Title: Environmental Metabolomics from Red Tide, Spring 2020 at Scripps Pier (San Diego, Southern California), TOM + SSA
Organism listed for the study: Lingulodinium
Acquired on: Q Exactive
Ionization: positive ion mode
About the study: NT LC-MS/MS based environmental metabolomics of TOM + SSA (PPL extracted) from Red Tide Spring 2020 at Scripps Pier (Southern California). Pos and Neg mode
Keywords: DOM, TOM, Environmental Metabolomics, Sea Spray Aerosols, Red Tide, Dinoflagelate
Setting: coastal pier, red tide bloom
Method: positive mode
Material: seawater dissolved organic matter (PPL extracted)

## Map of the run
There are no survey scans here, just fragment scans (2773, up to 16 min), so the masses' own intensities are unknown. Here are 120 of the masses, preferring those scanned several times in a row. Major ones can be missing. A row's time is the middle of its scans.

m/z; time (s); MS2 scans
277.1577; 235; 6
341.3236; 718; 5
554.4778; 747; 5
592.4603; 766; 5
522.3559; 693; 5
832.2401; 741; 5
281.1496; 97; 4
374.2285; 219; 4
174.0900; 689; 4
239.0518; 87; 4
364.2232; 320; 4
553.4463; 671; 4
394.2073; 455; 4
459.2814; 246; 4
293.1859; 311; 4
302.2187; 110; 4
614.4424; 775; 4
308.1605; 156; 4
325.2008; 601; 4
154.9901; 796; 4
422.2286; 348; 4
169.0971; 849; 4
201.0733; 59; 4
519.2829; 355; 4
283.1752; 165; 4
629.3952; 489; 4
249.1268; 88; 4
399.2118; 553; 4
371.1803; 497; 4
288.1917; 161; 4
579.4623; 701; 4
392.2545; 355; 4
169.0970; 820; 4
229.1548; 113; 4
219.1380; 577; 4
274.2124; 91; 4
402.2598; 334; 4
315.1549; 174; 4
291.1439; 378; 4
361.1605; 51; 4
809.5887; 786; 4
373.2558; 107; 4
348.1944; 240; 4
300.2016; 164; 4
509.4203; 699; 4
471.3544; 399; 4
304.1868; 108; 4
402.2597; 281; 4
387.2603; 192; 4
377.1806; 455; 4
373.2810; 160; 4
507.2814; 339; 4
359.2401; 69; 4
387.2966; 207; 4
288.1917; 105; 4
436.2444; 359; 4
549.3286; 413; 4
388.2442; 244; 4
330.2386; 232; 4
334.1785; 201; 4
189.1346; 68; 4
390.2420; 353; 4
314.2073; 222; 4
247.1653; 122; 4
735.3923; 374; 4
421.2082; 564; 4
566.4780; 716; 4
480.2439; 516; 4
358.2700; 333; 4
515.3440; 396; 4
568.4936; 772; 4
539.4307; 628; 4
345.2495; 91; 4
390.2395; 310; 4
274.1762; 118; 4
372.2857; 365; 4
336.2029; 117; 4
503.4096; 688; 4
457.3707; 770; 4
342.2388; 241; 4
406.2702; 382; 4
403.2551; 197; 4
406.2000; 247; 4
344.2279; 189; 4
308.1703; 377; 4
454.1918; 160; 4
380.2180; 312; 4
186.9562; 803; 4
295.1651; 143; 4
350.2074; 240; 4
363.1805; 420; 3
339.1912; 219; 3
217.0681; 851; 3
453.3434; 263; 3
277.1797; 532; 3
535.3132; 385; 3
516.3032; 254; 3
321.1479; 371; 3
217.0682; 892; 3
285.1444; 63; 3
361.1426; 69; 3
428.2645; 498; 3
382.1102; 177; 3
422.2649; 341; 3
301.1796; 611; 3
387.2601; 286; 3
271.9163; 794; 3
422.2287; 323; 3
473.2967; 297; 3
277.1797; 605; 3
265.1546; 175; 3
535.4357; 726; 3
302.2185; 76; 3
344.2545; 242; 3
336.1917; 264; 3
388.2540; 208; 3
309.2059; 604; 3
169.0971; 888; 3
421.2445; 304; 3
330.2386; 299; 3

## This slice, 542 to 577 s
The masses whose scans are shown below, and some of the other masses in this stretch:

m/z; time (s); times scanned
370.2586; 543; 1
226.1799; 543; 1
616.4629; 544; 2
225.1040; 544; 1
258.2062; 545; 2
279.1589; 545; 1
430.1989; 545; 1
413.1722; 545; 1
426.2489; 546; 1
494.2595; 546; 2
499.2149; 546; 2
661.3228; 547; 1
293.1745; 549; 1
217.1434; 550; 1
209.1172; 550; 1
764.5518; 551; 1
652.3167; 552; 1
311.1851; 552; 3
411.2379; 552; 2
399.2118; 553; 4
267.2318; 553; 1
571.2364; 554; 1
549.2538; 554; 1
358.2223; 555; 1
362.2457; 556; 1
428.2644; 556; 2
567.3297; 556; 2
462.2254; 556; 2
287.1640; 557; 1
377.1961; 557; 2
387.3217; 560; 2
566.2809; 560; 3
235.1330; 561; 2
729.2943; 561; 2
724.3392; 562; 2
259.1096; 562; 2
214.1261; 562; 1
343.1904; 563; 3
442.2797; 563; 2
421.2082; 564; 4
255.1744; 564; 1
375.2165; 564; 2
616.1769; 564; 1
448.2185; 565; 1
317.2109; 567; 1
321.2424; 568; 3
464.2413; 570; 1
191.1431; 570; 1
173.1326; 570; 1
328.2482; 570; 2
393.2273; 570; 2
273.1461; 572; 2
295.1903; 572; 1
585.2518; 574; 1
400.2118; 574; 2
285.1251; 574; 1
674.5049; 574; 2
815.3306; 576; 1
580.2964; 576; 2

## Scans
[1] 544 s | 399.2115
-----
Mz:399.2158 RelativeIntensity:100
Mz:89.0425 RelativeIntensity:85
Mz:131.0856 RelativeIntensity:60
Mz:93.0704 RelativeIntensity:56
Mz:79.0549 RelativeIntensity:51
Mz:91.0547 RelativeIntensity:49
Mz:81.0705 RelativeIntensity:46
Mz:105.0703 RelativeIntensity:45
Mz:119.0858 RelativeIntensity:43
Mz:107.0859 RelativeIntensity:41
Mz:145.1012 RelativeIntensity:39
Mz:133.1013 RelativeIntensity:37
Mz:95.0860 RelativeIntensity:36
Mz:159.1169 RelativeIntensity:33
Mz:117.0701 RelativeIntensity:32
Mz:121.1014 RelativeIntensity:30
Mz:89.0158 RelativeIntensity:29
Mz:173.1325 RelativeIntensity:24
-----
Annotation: By mass alone: 173.1325 C13H17+, 159.1169 C12H15+, 145.1012 C11H13+, 133.1013 C10H13+, 131.0856 C10H11+, 121.1014 C9H13+, 119.0858 C9H11+, 117.0701 C9H9+, 107.0859 C8H11+, 105.0703 C8H9+, 95.0860 C7H11+, 93.0704 C7H9+, 91.0547 C7H7+, 81.0705 C6H9+.

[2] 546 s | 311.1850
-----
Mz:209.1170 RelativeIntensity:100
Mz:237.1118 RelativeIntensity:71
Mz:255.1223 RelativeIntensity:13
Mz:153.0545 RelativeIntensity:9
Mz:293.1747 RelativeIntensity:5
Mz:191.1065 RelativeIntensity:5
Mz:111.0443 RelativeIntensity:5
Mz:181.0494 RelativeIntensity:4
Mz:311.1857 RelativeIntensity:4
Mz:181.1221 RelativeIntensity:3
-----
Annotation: Ion C17H27O5+, likely [M+H]+ of C17H26O5; structure open. Estimated probability 0.83.
Annotated peaks:
  311.1857: C17H27O5+ (precursor)
  293.1747: C17H25O4+ (loss of H2O)
  255.1223: C13H19O5+ (loss of C4H8)
  237.1118: C13H17O4+ (loss of C4H10O)
  209.1170: C12H17O3+
  191.1065: C12H15O2+
  181.0494: C9H9O4+
  153.0545: C8H9O3+
  111.0443: C6H7O2+

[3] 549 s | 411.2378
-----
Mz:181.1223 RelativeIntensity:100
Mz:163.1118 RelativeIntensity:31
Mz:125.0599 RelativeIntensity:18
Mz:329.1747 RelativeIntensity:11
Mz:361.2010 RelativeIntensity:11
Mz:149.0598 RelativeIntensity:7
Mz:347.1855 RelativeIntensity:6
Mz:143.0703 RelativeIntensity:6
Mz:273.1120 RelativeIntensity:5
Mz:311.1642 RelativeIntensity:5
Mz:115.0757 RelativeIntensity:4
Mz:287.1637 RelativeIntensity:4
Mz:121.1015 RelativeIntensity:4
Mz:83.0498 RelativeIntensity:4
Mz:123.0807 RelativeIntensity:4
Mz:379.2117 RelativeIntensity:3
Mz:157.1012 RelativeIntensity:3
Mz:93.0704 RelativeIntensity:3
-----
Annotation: Ion C22H35O7+, likely [M+H]+ of C22H34O7; structure open. Estimated probability 0.91.
Annotated peaks:
  361.2010: C21H29O5+
  347.1855: C20H27O5+
  329.1747: C20H25O4+
  311.1642: C20H23O3+
  181.1223: C11H17O2+
  163.1118: C11H15O+
  149.0598: C9H9O2+
  143.0703: C7H11O3+
  125.0599: C7H9O2+
  121.1015: C9H13+
  115.0757: C6H11O2+

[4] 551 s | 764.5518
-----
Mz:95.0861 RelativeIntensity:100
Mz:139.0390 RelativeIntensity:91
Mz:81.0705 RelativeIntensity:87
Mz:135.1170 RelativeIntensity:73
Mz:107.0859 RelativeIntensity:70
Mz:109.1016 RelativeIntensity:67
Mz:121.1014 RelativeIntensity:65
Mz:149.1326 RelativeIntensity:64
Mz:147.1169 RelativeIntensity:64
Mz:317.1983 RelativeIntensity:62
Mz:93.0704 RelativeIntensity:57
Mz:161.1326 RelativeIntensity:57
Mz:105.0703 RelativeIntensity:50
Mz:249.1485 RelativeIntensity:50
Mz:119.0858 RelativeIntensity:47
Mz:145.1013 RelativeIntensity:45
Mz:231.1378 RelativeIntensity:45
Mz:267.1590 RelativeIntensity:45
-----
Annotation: By mass alone: 161.1326 C12H17+, 149.1326 C11H17+, 147.1169 C11H15+, 145.1013 C11H13+, 139.0390 C7H7O3+, 135.1170 C10H15+, 121.1014 C9H13+, 119.0858 C9H11+, 109.1016 C8H13+, 107.0859 C8H11+, 105.0703 C8H9+, 95.0861 C7H11+, 93.0704 C7H9+.

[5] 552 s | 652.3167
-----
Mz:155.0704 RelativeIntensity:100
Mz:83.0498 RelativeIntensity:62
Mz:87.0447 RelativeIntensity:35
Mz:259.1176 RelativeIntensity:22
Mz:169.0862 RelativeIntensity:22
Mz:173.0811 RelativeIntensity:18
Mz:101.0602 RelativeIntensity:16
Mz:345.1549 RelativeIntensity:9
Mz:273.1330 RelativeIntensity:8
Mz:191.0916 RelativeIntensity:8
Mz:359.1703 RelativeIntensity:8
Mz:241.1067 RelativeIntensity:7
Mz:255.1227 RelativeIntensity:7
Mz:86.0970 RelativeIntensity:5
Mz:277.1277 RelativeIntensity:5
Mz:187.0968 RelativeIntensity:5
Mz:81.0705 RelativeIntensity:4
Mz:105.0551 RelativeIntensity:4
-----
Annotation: Ion C29H50NO15+, likely [M+NH4]+ of C29H46O15; structure open. Estimated probability 0.98. Class: Carboxylic acids and derivatives.
Annotated peaks:
  359.1703: C17H27O8+
  345.1549: C16H25O8+
  277.1277: C12H21O7+
  273.1330: C13H21O6+
  259.1176: C12H19O6+
  255.1227: C13H19O5+
  241.1067: C12H17O5+
  191.0916: C8H15O5+
  187.0968: C9H15O4+
  173.0811: C8H13O4+
  169.0862: C9H13O3+
  155.0704: C8H11O3+
  101.0602: C5H9O2+
  87.0447: C4H7O2+
  83.0498: C5H7O+
  81.0705: C6H9+

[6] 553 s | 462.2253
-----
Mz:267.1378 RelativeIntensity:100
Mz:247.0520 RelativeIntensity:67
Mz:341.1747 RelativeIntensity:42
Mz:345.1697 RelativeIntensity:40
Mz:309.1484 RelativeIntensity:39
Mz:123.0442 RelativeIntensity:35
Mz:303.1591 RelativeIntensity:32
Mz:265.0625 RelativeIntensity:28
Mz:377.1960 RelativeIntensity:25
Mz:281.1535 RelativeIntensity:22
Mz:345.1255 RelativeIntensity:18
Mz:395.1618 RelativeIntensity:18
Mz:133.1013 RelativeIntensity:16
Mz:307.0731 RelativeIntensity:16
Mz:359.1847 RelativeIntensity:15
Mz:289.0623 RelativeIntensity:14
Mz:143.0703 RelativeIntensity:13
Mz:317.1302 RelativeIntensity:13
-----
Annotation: Formula candidates: C21H37NO8P+ 0.66. Top candidate: [M+H]+ of C21H36NO8P. If C21H37NO8P+: fragments: 395.1618 C20H28O6P+, 359.1847 C21H27O5+, 345.1697 C20H25O5+, 345.1255 C19H22O4P+, 317.1302 C18H22O3P+, 309.1484 C20H21O3+, 303.1591 C18H23O4+, 281.1535 C19H21O2+, 267.1378 C18H19O2+, 247.0520 C13H12O3P+, 143.0703 C7H11O3+, 133.1013 C10H13+, 123.0442 C7H7O2+.

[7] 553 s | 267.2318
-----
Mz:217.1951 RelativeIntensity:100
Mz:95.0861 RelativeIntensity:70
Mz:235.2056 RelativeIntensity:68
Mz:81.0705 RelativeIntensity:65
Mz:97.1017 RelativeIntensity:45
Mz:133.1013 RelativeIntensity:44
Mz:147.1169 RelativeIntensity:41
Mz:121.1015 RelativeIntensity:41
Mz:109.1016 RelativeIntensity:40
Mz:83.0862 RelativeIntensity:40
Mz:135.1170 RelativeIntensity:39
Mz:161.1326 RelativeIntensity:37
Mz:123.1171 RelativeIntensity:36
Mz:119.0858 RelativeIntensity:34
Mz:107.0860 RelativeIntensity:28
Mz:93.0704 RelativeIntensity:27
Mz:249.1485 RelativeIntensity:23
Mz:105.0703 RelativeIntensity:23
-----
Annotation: The ion is C17H31O2+. Estimated probability 1.00.
Annotated peaks:
  235.2056: C16H27O+ (loss of CH4O)
  217.1951: C16H25+
  135.1170: C10H15+
  133.1013: C10H13+
  123.1171: C9H15+
  121.1015: C9H13+
  119.0858: C9H11+
  109.1016: C8H13+
  107.0860: C8H11+
  105.0703: C8H9+
  97.1017: C7H13+
  95.0861: C7H11+
  93.0704: C7H9+
  83.0862: C6H11+
  81.0705: C6H9+

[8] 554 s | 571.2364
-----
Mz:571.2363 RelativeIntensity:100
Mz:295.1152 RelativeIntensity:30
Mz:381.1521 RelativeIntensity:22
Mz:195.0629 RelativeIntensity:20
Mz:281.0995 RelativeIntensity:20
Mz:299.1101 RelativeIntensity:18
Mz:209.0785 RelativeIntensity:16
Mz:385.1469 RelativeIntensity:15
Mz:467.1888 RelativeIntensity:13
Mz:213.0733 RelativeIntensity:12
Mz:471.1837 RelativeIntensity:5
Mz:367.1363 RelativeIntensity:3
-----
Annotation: Ion C25H40NaO13+, likely [M+Na]+ of C25H40O13; structure open. Estimated probability 0.99. Class: Carboxylic acids and derivatives.
Possible structures for C25H40O13 [M+Na]+ (probability):
  COC(=O)CC(C)OC(=O)CC(C)OC(=O)CC(C)OC(=O)CC(C)OC(=O)CC(C)OC(=O)CC(C)O (in silico) 0.18
  CCC(O)C(=O)OC(CC)C(=O)OC(CC)C(=O)OC(CC)C(=O)OC(CC)C(=O)OC(CC)C(=O)OC 0.04
  other 0.78
Annotated peaks:
  571.2363: C25H40NaO13+ (precursor)
  471.1837: C20H32NaO11+
  467.1888: C21H32NaO10+
  385.1469: C16H26NaO9+
  381.1521: C17H26NaO8+
  367.1363: C16H24NaO8+
  299.1101: C12H20NaO7+
  295.1152: C13H20NaO6+
  281.0995: C12H18NaO6+
  213.0733: C8H14NaO5+
  209.0785: C9H14NaO4+
  195.0629: C8H12NaO4+

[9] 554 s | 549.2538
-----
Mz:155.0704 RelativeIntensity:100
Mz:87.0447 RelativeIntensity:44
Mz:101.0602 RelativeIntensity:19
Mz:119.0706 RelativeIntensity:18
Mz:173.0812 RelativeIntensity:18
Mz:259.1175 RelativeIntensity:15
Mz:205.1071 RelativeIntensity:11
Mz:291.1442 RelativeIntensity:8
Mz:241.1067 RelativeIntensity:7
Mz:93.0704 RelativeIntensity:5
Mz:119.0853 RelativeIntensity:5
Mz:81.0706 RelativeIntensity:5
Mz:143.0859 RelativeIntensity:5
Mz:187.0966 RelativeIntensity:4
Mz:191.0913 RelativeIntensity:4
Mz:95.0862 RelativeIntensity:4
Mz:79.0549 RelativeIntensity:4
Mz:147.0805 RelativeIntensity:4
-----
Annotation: Elutes with scan 8, and together they fit one molecule, C25H40O13, as [M+Na]+ there and [M+H]+ here. So this ion is probably C25H41O13+.
Annotated peaks:
  291.1442: C13H23O7+
  259.1175: C12H19O6+
  241.1067: C12H17O5+
  205.1071: C9H17O5+
  191.0913: C8H15O5+
  187.0966: C9H15O4+
  173.0812: C8H13O4+
  155.0704: C8H11O3+
  147.0805: C10H11O+
  143.0859: C11H11+
  119.0853: C9H11+
  119.0706: C5H11O3+
  101.0602: C5H9O2+
  95.0862: C7H11+
  93.0704: C7H9+
  87.0447: C4H7O2+
  81.0706: C6H9+
  79.0549: C6H7+

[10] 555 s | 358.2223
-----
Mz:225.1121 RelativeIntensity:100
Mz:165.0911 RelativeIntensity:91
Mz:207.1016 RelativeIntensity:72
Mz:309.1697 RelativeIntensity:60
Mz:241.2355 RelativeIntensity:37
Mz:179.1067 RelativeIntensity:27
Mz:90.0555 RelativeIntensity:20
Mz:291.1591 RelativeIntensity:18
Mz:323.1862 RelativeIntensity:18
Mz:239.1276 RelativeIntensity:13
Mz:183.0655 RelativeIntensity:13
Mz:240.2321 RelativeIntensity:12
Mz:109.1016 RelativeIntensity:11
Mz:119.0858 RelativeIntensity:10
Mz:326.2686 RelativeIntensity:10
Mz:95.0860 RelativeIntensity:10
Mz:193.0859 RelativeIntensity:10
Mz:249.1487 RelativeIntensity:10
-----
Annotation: The ion is C18H32NO6+. Estimated probability 1.00.
Annotated peaks:
  323.1862: C18H27O5+ (loss of H2O + NH3)
  309.1697: C17H25O5+
  291.1591: C17H23O4+
  249.1487: C15H21O3+
  240.2321: C15H30NO+
  239.1276: C13H19O4+
  225.1121: C12H17O4+
  193.0859: C11H13O3+
  183.0655: C9H11O4+
  179.1067: C11H15O2+
  165.0911: C10H13O2+
  119.0858: C9H11+
  109.1016: C8H13+
  95.0860: C7H11+

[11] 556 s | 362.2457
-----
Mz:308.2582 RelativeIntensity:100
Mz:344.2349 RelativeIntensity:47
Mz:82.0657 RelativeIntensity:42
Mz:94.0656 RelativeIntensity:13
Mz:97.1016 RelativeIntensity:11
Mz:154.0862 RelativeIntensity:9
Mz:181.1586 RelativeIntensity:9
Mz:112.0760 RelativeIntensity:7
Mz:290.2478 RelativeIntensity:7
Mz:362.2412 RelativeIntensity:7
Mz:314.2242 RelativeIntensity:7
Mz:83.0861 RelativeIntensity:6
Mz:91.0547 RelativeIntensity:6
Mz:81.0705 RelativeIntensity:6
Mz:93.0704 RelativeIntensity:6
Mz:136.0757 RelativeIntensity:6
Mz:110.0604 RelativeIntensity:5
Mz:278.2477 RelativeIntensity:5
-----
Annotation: Mass differences fit H2O to 344.2349. By mass alone: 154.0862 C8H12NO2+, 136.0757 C8H10NO+, 112.0760 C6H10NO+, 110.0604 C6H8NO+, 97.1016 C7H13+, 94.0656 C6H8N+, 93.0704 C7H9+, 91.0547 C7H7+, 83.0861 C6H11+, 82.0657 C5H8N+, 81.0705 C6H9+.

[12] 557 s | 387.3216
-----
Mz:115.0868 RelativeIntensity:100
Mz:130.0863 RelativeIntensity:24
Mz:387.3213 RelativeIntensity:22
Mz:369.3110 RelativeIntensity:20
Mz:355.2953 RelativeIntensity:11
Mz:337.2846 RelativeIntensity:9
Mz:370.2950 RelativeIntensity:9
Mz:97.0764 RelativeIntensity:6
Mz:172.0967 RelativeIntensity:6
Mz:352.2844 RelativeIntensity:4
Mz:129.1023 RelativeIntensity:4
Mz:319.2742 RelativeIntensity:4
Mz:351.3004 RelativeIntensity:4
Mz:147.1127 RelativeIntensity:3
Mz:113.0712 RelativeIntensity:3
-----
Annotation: Ion C21H43N2O4+, likely [M+H]+ of C21H42N2O4; structure open. Estimated probability 1.00. Class: Carboxylic acids and derivatives.
Annotated peaks:
  387.3213: C21H43N2O4+ (precursor)
  370.2950: C21H40NO4+ (loss of NH3)
  369.3110: C21H41N2O3+ (loss of H2O)
  355.2953: C20H39N2O3+ (loss of CH4O)
  352.2844: C21H38NO3+ (loss of H2O + NH3)
  337.2846: C20H37N2O2+
  319.2742: C20H35N2O+
  172.0967: C8H14NO3+
  130.0863: C6H12NO2+
  129.1023: C6H13N2O+
  115.0868: C5H11N2O+
  97.0764: C5H9N2+

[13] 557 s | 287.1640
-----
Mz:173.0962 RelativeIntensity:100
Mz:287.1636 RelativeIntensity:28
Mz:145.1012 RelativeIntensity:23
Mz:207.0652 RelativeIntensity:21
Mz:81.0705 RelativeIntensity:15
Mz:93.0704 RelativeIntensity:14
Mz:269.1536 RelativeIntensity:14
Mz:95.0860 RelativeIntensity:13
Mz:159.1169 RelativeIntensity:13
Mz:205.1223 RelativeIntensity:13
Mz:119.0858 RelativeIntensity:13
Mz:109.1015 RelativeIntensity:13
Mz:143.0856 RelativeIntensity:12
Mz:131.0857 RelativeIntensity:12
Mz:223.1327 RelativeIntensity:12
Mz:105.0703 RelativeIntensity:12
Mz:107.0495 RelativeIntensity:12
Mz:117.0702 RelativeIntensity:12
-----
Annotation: The ion is C18H23O3+. Estimated probability 1.00.
Annotated peaks:
  287.1636: C18H23O3+ (precursor)
  269.1536: C18H21O2+ (loss of H2O)
  223.1327: C13H19O3+ (loss of C5H4)
  205.1223: C13H17O2+ (loss of C5H6O)
  173.0962: C12H13O+
  159.1169: C12H15+
  145.1012: C11H13+
  143.0856: C11H11+
  131.0857: C10H11+
  119.0858: C9H11+
  117.0702: C9H9+
  109.1015: C8H13+
  107.0495: C7H7O+
  105.0703: C8H9+
  95.0860: C7H11+
  93.0704: C7H9+
  81.0705: C6H9+

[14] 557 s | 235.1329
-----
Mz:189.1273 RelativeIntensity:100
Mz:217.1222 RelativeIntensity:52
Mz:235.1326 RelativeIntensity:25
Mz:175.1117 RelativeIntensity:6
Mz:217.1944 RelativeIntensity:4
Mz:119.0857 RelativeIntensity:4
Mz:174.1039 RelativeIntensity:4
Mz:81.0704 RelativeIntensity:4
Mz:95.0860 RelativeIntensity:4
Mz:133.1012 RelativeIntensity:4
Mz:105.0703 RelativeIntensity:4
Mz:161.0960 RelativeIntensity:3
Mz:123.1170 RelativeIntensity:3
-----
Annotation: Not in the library, but it fragments like Terrecyclic Acid (C=C1C(=O)CC2C3CCC(C(=O)O)C12CC3(C)C) offset by -14.0157 = -CH2. (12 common, 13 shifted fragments) So [M+H]+ of C14H18O3. The formula is firmer than the structure.
Annotated peaks:
  235.1326: C14H19O3+ (precursor)
  217.1222: C14H17O2+ (loss of H2O)
  189.1273: C13H17O+ (loss of CH2O2)
  175.1117: C12H15O+ (loss of C2H4O2)
  161.0960: C11H13O+ (loss of C3H6O2)
  133.1012: C10H13+
  119.0857: C9H11+
  105.0703: C8H9+
  95.0860: C7H11+
  81.0704: C6H9+

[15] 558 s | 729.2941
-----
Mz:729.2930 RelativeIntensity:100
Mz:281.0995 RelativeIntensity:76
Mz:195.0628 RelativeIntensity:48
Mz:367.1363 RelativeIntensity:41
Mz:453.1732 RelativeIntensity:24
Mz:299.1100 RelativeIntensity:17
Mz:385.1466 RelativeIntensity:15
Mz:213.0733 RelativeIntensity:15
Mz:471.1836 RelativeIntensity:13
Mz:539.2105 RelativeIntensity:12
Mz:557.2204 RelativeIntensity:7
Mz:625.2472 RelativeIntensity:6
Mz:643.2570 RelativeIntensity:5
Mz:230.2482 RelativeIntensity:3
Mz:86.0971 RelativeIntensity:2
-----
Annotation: Ion C32H50NaO17+, likely [M+Na]+ of C32H50O17; structure open. Estimated probability 0.98. Class: Carboxylic acids and derivatives.
Possible structures for C32H50O17 [M+Na]+ (probability):
  CC(O)CC(=O)OC(C)CC(=O)OC(C)CC(=O)OC(C)CC(=O)OC(C)CC(=O)OC(C)CC(=O)OC(C)CC(=O)OC(C)CC(=O)O (in silico) 0.23
  other 0.77
Annotated peaks:
  729.2930: C32H50NaO17+ (precursor)
  643.2570: C28H44NaO15+ (loss of C4H6O2)
  625.2472: C28H42NaO14+
  557.2204: C24H38NaO13+
  539.2105: C24H36NaO12+
  471.1836: C20H32NaO11+
  453.1732: C20H30NaO10+
  385.1466: C16H26NaO9+
  367.1363: C16H24NaO8+
  299.1100: C12H20NaO7+
  281.0995: C12H18NaO6+
  213.0733: C8H14NaO5+
  195.0628: C8H12NaO4+

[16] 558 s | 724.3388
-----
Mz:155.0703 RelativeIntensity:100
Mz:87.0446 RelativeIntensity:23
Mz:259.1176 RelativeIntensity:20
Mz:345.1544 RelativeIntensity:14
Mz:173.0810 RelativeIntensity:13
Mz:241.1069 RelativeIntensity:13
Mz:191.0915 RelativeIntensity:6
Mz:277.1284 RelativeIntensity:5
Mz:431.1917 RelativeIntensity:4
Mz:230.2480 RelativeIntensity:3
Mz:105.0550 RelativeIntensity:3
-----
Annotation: Comes out with scan 15, and the two masses fit one molecule, C32H50O17, as [M+Na]+ there and [M+NH4]+ here. So this ion is probably C32H54NO17+.
Possible structures for C32H50O17 [M+NH4]+ (probability):
  CC(O)CC(=O)OC(C)CC(=O)OC(C)CC(=O)OC(C)CC(=O)OC(C)CC(=O)OC(C)CC(=O)OC(C)CC(=O)OC(C)CC(=O)O (in silico) 0.24
  other 0.76
Annotated peaks:
  431.1917: C20H31O10+
  345.1544: C16H25O8+
  277.1284: C12H21O7+
  259.1176: C12H19O6+
  241.1069: C12H17O5+
  191.0915: C8H15O5+
  173.0810: C8H13O4+
  155.0703: C8H11O3+
  87.0446: C4H7O2+

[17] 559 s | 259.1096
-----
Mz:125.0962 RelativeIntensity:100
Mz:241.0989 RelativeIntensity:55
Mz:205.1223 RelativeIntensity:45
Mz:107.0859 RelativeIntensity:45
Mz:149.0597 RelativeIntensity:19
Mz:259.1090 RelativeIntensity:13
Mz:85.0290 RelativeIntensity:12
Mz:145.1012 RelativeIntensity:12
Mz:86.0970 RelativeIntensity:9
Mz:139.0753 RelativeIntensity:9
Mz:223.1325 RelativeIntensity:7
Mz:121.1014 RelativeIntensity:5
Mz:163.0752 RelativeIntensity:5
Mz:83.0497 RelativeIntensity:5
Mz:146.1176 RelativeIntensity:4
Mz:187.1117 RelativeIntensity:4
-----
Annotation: Formula candidates: C13H20ClO3+ 0.23; C14H20KO2+ 0.08. Mass differences fit H2O to 241.0989. By mass alone: 145.1012 C11H13+, 125.0962 C8H13O+, 121.1014 C9H13+, 107.0859 C8H11+, 85.0290 C4H5O2+.

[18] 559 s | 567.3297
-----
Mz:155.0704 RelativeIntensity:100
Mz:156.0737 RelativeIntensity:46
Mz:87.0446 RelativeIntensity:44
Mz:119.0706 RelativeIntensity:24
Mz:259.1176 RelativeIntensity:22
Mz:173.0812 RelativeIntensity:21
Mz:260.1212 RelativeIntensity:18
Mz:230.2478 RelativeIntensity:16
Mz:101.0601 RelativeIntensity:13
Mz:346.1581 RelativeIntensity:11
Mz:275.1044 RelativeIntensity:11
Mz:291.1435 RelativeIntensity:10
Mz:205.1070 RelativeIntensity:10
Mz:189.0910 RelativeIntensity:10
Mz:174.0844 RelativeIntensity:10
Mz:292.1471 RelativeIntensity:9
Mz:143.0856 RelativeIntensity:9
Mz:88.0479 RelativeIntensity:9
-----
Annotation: By mass alone: 173.0812 C8H13O4+, 155.0704 C8H11O3+, 143.0856 C11H11+, 119.0706 C5H11O3+, 101.0601 C5H9O2+, 87.0446 C4H7O2+.

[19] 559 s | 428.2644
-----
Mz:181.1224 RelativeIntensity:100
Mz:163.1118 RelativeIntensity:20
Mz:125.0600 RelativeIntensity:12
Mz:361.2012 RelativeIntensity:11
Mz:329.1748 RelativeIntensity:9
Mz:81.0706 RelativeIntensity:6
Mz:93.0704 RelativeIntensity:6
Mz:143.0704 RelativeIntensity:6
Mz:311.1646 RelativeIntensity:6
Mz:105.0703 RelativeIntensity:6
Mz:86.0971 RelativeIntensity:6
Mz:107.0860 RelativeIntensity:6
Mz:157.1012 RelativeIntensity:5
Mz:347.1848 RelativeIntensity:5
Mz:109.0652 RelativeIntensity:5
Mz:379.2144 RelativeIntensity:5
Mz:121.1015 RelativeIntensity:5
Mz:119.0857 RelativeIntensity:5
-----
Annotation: Comes out with scan 3, and the two masses fit one molecule, C22H34O7, as [M+H]+ there and [M+NH4]+ here. So this ion is probably C22H38NO7+.
Annotated peaks:
  361.2012: C21H29O5+
  347.1848: C20H27O5+
  329.1748: C20H25O4+
  311.1646: C20H23O3+
  181.1224: C11H17O2+
  163.1118: C11H15O+
  157.1012: C12H13+
  143.0704: C7H11O3+
  125.0600: C7H9O2+
  121.1015: C9H13+
  119.0857: C9H11+
  109.0652: C7H9O+
  107.0860: C8H11+
  105.0703: C8H9+
  93.0704: C7H9+
  81.0706: C6H9+

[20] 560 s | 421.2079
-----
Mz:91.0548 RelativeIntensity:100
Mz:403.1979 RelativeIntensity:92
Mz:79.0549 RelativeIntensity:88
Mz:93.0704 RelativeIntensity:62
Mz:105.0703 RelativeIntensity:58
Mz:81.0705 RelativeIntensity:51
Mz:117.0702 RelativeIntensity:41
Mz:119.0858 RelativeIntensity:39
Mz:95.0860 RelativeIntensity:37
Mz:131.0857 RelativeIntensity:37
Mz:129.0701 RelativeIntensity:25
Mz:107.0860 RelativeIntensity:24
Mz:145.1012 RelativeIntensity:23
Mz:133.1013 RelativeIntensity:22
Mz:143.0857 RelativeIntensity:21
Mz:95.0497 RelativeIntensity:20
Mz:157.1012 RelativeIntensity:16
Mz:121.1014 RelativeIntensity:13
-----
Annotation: Mass differences fit H2O to 403.1979. By mass alone: 157.1012 C12H13+, 145.1012 C11H13+, 143.0857 C11H11+, 133.1013 C10H13+, 131.0857 C10H11+, 129.0701 C10H9+, 121.1014 C9H13+, 119.0858 C9H11+, 117.0702 C9H9+, 107.0860 C8H11+, 105.0703 C8H9+, 95.0860 C7H11+, 95.0497 C6H7O+, 93.0704 C7H9+, 91.0548 C7H7+, 81.0705 C6H9+.

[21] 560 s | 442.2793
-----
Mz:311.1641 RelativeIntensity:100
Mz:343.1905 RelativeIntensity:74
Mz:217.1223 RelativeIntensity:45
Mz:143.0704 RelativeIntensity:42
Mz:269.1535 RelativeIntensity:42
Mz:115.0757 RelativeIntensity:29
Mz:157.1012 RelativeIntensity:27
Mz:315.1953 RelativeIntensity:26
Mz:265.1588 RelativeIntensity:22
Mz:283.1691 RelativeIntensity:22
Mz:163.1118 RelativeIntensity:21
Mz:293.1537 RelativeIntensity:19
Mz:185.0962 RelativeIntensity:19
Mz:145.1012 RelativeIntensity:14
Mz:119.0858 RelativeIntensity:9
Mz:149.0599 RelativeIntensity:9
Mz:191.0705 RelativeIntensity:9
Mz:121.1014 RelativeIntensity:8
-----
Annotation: Ion C23H40NO7+, likely [M+NH4]+ of C23H36O7; structure open. Estimated probability 0.82.
Annotated peaks:
  343.1905: C21H27O4+
  315.1953: C20H27O3+
  311.1641: C20H23O3+
  217.1223: C14H17O2+
  191.0705: C11H11O3+
  185.0962: C13H13O+
  163.1118: C11H15O+
  157.1012: C12H13+
  149.0599: C9H9O2+
  145.1012: C11H13+
  143.0704: C7H11O3+
  121.1014: C9H13+
  119.0858: C9H11+
  115.0757: C6H11O2+

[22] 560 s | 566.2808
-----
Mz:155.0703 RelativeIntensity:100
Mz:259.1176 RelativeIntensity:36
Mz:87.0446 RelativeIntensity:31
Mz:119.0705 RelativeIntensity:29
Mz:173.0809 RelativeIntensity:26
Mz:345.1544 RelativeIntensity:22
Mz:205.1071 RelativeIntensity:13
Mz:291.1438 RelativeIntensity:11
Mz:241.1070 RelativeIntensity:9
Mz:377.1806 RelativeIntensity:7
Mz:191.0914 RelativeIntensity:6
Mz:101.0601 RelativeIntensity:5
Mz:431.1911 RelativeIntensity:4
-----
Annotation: Ion C25H44NO13+, likely [M+NH4]+ of C25H40O13; structure open. Estimated probability 0.99. Class: Carboxylic acids and derivatives.
Possible structures for C25H40O13 [M+NH4]+ (probability):
  COC(=O)CC(C)OC(=O)CC(C)OC(=O)CC(C)OC(=O)CC(C)OC(=O)CC(C)OC(=O)CC(C)O (in silico) 0.16
  other 0.84
Annotated peaks:
  431.1911: C20H31O10+
  377.1806: C17H29O9+
  345.1544: C16H25O8+
  291.1438: C13H23O7+
  259.1176: C12H19O6+
  241.1070: C12H17O5+
  205.1071: C9H17O5+
  191.0914: C8H15O5+
  173.0809: C8H13O4+
  155.0703: C8H11O3+
  119.0705: C5H11O3+
  101.0601: C5H9O2+
  87.0446: C4H7O2+

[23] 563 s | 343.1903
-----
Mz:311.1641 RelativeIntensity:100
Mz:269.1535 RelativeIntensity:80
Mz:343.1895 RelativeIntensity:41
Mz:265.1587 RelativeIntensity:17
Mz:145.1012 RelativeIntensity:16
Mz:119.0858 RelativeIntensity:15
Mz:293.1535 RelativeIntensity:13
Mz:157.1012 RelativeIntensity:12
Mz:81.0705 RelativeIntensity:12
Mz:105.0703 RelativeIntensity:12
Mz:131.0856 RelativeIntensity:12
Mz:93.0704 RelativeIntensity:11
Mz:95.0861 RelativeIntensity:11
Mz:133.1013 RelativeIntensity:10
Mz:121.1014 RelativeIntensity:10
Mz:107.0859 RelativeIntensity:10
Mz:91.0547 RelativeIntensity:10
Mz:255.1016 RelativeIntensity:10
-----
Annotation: The ion is C21H27O4+. Estimated probability 1.00.
Annotated peaks:
  343.1895: C21H27O4+ (precursor)
  311.1641: C20H23O3+ (loss of CH4O)
  293.1535: C20H21O2+
  269.1535: C18H21O2+ (loss of C3H6O2)
  265.1587: C19H21O+ (loss of C2H6O3)
  255.1016: C16H15O3+ (loss of C5H12O)
  157.1012: C12H13+
  145.1012: C11H13+
  133.1013: C10H13+
  131.0856: C10H11+
  121.1014: C9H13+
  119.0858: C9H11+
  107.0859: C8H11+
  105.0703: C8H9+
  95.0861: C7H11+
  93.0704: C7H9+
  91.0547: C7H7+
  81.0705: C6H9+

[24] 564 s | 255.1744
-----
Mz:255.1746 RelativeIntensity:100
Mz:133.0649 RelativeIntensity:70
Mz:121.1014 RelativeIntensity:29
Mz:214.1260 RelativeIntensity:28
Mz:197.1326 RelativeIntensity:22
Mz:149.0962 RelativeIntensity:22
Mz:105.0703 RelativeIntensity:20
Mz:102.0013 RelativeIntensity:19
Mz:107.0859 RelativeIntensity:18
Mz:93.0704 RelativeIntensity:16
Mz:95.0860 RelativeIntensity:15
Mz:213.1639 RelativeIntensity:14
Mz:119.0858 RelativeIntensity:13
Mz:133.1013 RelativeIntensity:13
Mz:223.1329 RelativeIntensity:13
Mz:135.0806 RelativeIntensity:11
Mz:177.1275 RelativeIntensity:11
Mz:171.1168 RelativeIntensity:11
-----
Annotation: The ion is C18H23O+. Estimated probability 0.94.
Annotated peaks:
  255.1746: C18H23O+ (precursor)
  213.1639: C16H21+ (loss of C2H2O)
  197.1326: C15H17+ (loss of C3H6O)
  177.1275: C12H17O+ (loss of C6H6)
  171.1168: C13H15+ (loss of C5H8O)
  149.0962: C10H13O+
  135.0806: C9H11O+
  133.1013: C10H13+
  133.0649: C9H9O+
  121.1014: C9H13+
  119.0858: C9H11+
  107.0859: C8H11+
  105.0703: C8H9+
  95.0860: C7H11+
  93.0704: C7H9+

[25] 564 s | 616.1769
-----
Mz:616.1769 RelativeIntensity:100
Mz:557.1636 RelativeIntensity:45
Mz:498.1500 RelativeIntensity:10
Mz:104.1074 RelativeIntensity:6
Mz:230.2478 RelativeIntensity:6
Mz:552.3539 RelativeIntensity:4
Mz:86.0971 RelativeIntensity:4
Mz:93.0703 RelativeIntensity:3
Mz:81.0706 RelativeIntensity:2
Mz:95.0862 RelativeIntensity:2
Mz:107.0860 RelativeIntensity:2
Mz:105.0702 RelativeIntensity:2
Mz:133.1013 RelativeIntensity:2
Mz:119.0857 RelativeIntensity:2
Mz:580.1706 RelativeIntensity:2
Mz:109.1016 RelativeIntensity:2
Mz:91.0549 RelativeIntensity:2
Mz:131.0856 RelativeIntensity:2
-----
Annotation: Formula candidates: C28H30N3O13+ 0.10. By mass alone: 104.1074 C5H14NO+, 93.0703 C7H9+.

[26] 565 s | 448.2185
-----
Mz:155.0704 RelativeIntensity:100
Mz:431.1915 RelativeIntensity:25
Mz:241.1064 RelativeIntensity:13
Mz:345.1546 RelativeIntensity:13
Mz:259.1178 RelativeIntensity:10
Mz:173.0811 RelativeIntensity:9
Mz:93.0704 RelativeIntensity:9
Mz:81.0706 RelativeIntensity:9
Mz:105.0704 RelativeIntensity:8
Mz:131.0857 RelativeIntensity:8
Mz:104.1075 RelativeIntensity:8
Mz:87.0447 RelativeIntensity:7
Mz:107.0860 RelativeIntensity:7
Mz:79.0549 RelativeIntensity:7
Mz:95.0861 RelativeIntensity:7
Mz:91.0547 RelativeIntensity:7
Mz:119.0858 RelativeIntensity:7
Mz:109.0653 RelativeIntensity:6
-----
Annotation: Ion C20H34NO10+, likely [M+NH4]+ of C20H30O10; structure open. Estimated probability 0.93.
Possible structures for C20H30O10 [M+NH4]+ (probability):
  CC1CC(=O)OC(C)CC(=O)OC(C)CC(=O)OC(C)CC(=O)OC(C)CC(=O)O1 0.47
  other 0.53
Annotated peaks:
  431.1915: C20H31O10+ (loss of NH3)
  345.1546: C16H25O8+
  259.1178: C12H19O6+
  241.1064: C12H17O5+
  173.0811: C8H13O4+
  155.0704: C8H11O3+
  131.0857: C10H11+
  119.0858: C9H11+
  109.0653: C7H9O+
  107.0860: C8H11+
  105.0704: C8H9+
  95.0861: C7H11+
  93.0704: C7H9+
  91.0547: C7H7+
  87.0447: C4H7O2+
  81.0706: C6H9+
  79.0549: C6H7+

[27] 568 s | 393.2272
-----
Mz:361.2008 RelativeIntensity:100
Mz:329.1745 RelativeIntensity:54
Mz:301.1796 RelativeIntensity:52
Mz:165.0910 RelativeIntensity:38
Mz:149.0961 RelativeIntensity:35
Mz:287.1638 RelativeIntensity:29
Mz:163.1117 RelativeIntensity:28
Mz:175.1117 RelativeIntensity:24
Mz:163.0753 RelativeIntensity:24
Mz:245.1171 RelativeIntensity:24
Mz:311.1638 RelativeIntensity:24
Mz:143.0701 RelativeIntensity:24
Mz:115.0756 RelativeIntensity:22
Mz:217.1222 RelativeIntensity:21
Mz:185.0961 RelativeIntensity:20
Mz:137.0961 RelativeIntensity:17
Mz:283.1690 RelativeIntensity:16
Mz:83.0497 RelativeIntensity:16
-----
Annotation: The ion is C22H33O6+. Estimated probability 0.97.
Annotated peaks:
  361.2008: C21H29O5+ (loss of CH4O)
  329.1745: C20H25O4+
  311.1638: C20H23O3+
  301.1796: C19H25O3+ (loss of C3H8O3)
  287.1638: C18H23O3+
  283.1690: C19H23O2+
  245.1171: C15H17O3+
  217.1222: C14H17O2+
  185.0961: C13H13O+
  175.1117: C12H15O+
  165.0910: C10H13O2+
  163.1117: C11H15O+
  163.0753: C10H11O2+
  149.0961: C10H13O+
  143.0701: C7H11O3+
  137.0961: C9H13O+
  115.0756: C6H11O2+
  83.0497: C5H7O+

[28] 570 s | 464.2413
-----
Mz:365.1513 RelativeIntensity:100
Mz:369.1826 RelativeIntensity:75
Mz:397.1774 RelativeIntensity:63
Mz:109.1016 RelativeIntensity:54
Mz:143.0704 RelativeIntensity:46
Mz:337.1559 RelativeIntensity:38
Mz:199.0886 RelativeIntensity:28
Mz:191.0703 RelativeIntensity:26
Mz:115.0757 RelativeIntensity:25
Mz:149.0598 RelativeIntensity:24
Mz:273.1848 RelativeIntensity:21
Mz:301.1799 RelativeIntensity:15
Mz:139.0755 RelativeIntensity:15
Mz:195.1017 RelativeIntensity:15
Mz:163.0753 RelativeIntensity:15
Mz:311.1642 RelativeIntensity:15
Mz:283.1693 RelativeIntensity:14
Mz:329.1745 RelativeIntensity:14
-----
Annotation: Formula candidates: C21H39NO8P+ 0.54. If C21H39NO8P+: assigned product ions: 397.1774 C20H30O6P+, 369.1826 C19H30O5P+, 365.1513 C19H26O5P+, 337.1559 C18H26O4P+, 329.1745 C20H25O4+, 311.1642 C20H23O3+, 301.1799 C19H25O3+, 283.1693 C19H23O2+, 273.1848 C18H25O2+, 195.1017 C11H15O3+, 191.0703 C11H11O3+, 163.0753 C10H11O2+, 149.0598 C9H9O2+, 143.0704 C7H11O3+, 139.0755 C8H11O2+, 115.0757 C6H11O2+, 109.1016 C8H13+.

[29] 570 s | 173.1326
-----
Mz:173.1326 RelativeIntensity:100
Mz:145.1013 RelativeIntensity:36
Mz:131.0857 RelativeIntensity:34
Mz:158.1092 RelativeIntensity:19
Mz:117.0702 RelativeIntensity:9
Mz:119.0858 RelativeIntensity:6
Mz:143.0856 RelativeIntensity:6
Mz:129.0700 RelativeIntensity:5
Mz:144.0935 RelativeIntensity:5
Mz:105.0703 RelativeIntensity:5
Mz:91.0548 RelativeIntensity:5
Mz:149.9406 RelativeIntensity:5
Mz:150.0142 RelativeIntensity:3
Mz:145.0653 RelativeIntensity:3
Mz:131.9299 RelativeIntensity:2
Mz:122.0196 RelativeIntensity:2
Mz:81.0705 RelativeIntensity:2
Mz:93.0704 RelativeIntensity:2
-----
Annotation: The ion is C13H17+. Estimated probability 1.00.
Annotated peaks:
  173.1326: C13H17+ (precursor)
  158.1092: C12H14+•
  145.1013: C11H13+ (loss of C2H4)
  144.0935: C11H12+•
  143.0856: C11H11+ (loss of C2H6)
  131.0857: C10H11+ (loss of C3H6)
  129.0700: C10H9+ (loss of C3H8)
  119.0858: C9H11+ (loss of C4H6)
  117.0702: C9H9+ (loss of C4H8)
  105.0703: C8H9+ (loss of C5H8)
  93.0704: C7H9+ (loss of C6H8)
  91.0548: C7H7+ (loss of C6H10)
  81.0705: C6H9+ (loss of C7H8)

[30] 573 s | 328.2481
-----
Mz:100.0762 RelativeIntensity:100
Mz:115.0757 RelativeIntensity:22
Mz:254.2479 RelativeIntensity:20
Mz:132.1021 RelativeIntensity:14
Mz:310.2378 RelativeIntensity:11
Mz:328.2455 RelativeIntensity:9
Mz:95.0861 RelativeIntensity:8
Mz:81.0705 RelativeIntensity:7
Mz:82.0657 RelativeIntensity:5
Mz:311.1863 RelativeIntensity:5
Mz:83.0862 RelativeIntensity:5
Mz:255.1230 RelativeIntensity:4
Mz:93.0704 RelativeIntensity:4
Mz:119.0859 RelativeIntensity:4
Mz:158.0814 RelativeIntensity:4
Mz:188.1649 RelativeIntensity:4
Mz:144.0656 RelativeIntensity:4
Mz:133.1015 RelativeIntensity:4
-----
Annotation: The ion is C18H34NO4+. Estimated probability 1.00.
Annotated peaks:
  328.2455: C18H34NO4+ (precursor)
  310.2378: C18H32NO3+ (loss of H2O)
  254.2479: C16H32NO+ (loss of C2H2O3)
  132.1021: C6H14NO2+
  115.0757: C6H11O2+
  100.0762: C5H10NO+
  95.0861: C7H11+
  93.0704: C7H9+
  83.0862: C6H11+
  82.0657: C5H8N+
  81.0705: C6H9+

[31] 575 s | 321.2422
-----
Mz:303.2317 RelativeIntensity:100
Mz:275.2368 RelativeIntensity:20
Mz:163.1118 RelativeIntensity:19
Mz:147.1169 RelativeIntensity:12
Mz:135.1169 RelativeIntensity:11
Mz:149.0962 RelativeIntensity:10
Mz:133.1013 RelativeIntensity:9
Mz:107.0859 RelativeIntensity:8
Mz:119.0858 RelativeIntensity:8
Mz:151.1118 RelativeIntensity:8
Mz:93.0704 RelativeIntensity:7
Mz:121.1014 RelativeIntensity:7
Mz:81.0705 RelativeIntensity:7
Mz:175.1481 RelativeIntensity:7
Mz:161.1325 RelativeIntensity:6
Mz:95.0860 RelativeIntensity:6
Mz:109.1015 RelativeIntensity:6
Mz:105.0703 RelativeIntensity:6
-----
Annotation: Ion C20H33O3+, likely [M+H]+ of C20H32O3; structure open. Estimated probability 0.89.
Possible structures for C20H32O3 [M+H]+ (probability):
  12,15-Epoxy-13,14-dimethyloctadeca-12,14,16-trienoic acid, CC=Cc1oc(CCCCCCCCCCC(=O)O)c(C)c1C 0.41
  6-Oxocativic acid, CC1=CC(=O)C2C(C)(C)CCCC2(C)C1CCC(C)CC(=O)O 0.06
  other 0.53
Annotated peaks:
  303.2317: C20H31O2+ (loss of H2O)
  275.2368: C19H31O+ (loss of CH2O2)
  175.1481: C13H19+
  163.1118: C11H15O+
  161.1325: C12H17+
  151.1118: C10H15O+
  149.0962: C10H13O+
  147.1169: C11H15+
  135.1169: C10H15+
  133.1013: C10H13+
  121.1014: C9H13+
  119.0858: C9H11+
  109.1015: C8H13+
  107.0859: C8H11+
  105.0703: C8H9+
  95.0860: C7H11+
  93.0704: C7H9+
  81.0705: C6H9+

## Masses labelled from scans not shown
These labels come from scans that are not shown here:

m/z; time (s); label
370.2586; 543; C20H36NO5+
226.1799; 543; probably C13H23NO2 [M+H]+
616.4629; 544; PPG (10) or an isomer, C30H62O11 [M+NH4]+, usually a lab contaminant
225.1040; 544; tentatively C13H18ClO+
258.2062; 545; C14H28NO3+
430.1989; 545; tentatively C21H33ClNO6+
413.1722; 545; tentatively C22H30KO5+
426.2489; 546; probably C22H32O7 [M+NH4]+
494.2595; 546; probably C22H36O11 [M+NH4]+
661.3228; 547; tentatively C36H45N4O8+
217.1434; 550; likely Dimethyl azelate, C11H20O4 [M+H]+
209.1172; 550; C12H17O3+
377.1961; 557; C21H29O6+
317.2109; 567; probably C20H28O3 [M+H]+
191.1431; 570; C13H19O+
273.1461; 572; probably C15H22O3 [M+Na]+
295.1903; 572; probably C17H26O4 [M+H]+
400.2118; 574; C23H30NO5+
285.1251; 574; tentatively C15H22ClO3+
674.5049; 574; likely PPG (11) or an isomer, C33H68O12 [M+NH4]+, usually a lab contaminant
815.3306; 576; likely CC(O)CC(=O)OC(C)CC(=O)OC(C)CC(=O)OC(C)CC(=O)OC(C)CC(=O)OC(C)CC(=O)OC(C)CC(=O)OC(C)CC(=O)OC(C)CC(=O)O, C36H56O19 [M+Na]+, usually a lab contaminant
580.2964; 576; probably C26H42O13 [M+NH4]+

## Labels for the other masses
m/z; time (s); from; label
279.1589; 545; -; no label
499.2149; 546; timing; probably [M+Na]+ of the molecule that gives 494.2595 (C22H36O11)
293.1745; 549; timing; probably [M+H-H2O]+ of the molecule that gives 311.1851 (C17H26O5)
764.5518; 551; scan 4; no label
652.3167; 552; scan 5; probably C29H46O15 [M+NH4]+
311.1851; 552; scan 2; probably C17H26O5 [M+H]+
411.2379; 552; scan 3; probably C22H34O7 [M+H]+
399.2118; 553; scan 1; no label
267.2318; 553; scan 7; C17H31O2+
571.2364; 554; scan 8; probably C25H40O13 [M+Na]+
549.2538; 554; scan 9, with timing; probably [M+H]+ of the molecule that gives 571.2364 (C25H40O13)
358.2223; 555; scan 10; C18H32NO6+
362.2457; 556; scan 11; no label
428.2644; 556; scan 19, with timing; probably [M+NH4]+ of the molecule that gives 411.2379 (C22H34O7)
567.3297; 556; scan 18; no label
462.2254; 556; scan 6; no label
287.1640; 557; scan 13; C18H23O3+
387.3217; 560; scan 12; probably C21H42N2O4 [M+H]+
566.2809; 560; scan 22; probably C25H40O13 [M+NH4]+
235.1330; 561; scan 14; probably C14H18O3 [M+H]+
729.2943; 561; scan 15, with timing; probably [M+Na]+ of the molecule that gives 724.3392 (C32H50O17)
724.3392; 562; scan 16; probably C32H50O17 [M+NH4]+
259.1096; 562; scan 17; no label
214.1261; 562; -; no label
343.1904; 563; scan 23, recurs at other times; C21H27O4+ (perhaps background, or a peak's tail)
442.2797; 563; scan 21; probably C23H36O7 [M+NH4]+
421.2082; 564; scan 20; no label
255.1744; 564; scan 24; C18H23O+
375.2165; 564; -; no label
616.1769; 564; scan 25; no label
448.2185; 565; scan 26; probably C20H30O10 [M+NH4]+
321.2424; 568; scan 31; probably C20H32O3 [M+H]+
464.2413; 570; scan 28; no label
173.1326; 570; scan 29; C13H17+
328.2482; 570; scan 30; C18H34NO4+
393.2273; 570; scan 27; C22H33O6+
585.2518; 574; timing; probably [M+Na]+ of the molecule that gives 580.2964 (C26H42O13)

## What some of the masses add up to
- At 546 s, 2 masses probably come from one molecule, C22H36O11: 494.2595 [M+NH4]+ and 499.2149 [M+Na]+.
- At 552 s, 2 masses probably come from one molecule, C17H26O5: 311.1851 [M+H]+ and 293.1745 [M+H-H2O]+.
- At 552 s, 2 masses probably come from one molecule, C22H34O7: 411.2379 [M+H]+ and 428.2644 [M+NH4]+.
- At 554 s, 2 masses probably come from one molecule, C25H40O13: 571.2364 [M+Na]+ and 549.2538 [M+H]+.
- At 562 s, 2 masses probably come from one molecule, C32H50O17: 724.3392 [M+NH4]+ and 729.2943 [M+Na]+.
- At 576 s, 2 masses probably come from one molecule, C26H42O13: 580.2964 [M+NH4]+ and 585.2518 [M+Na]+.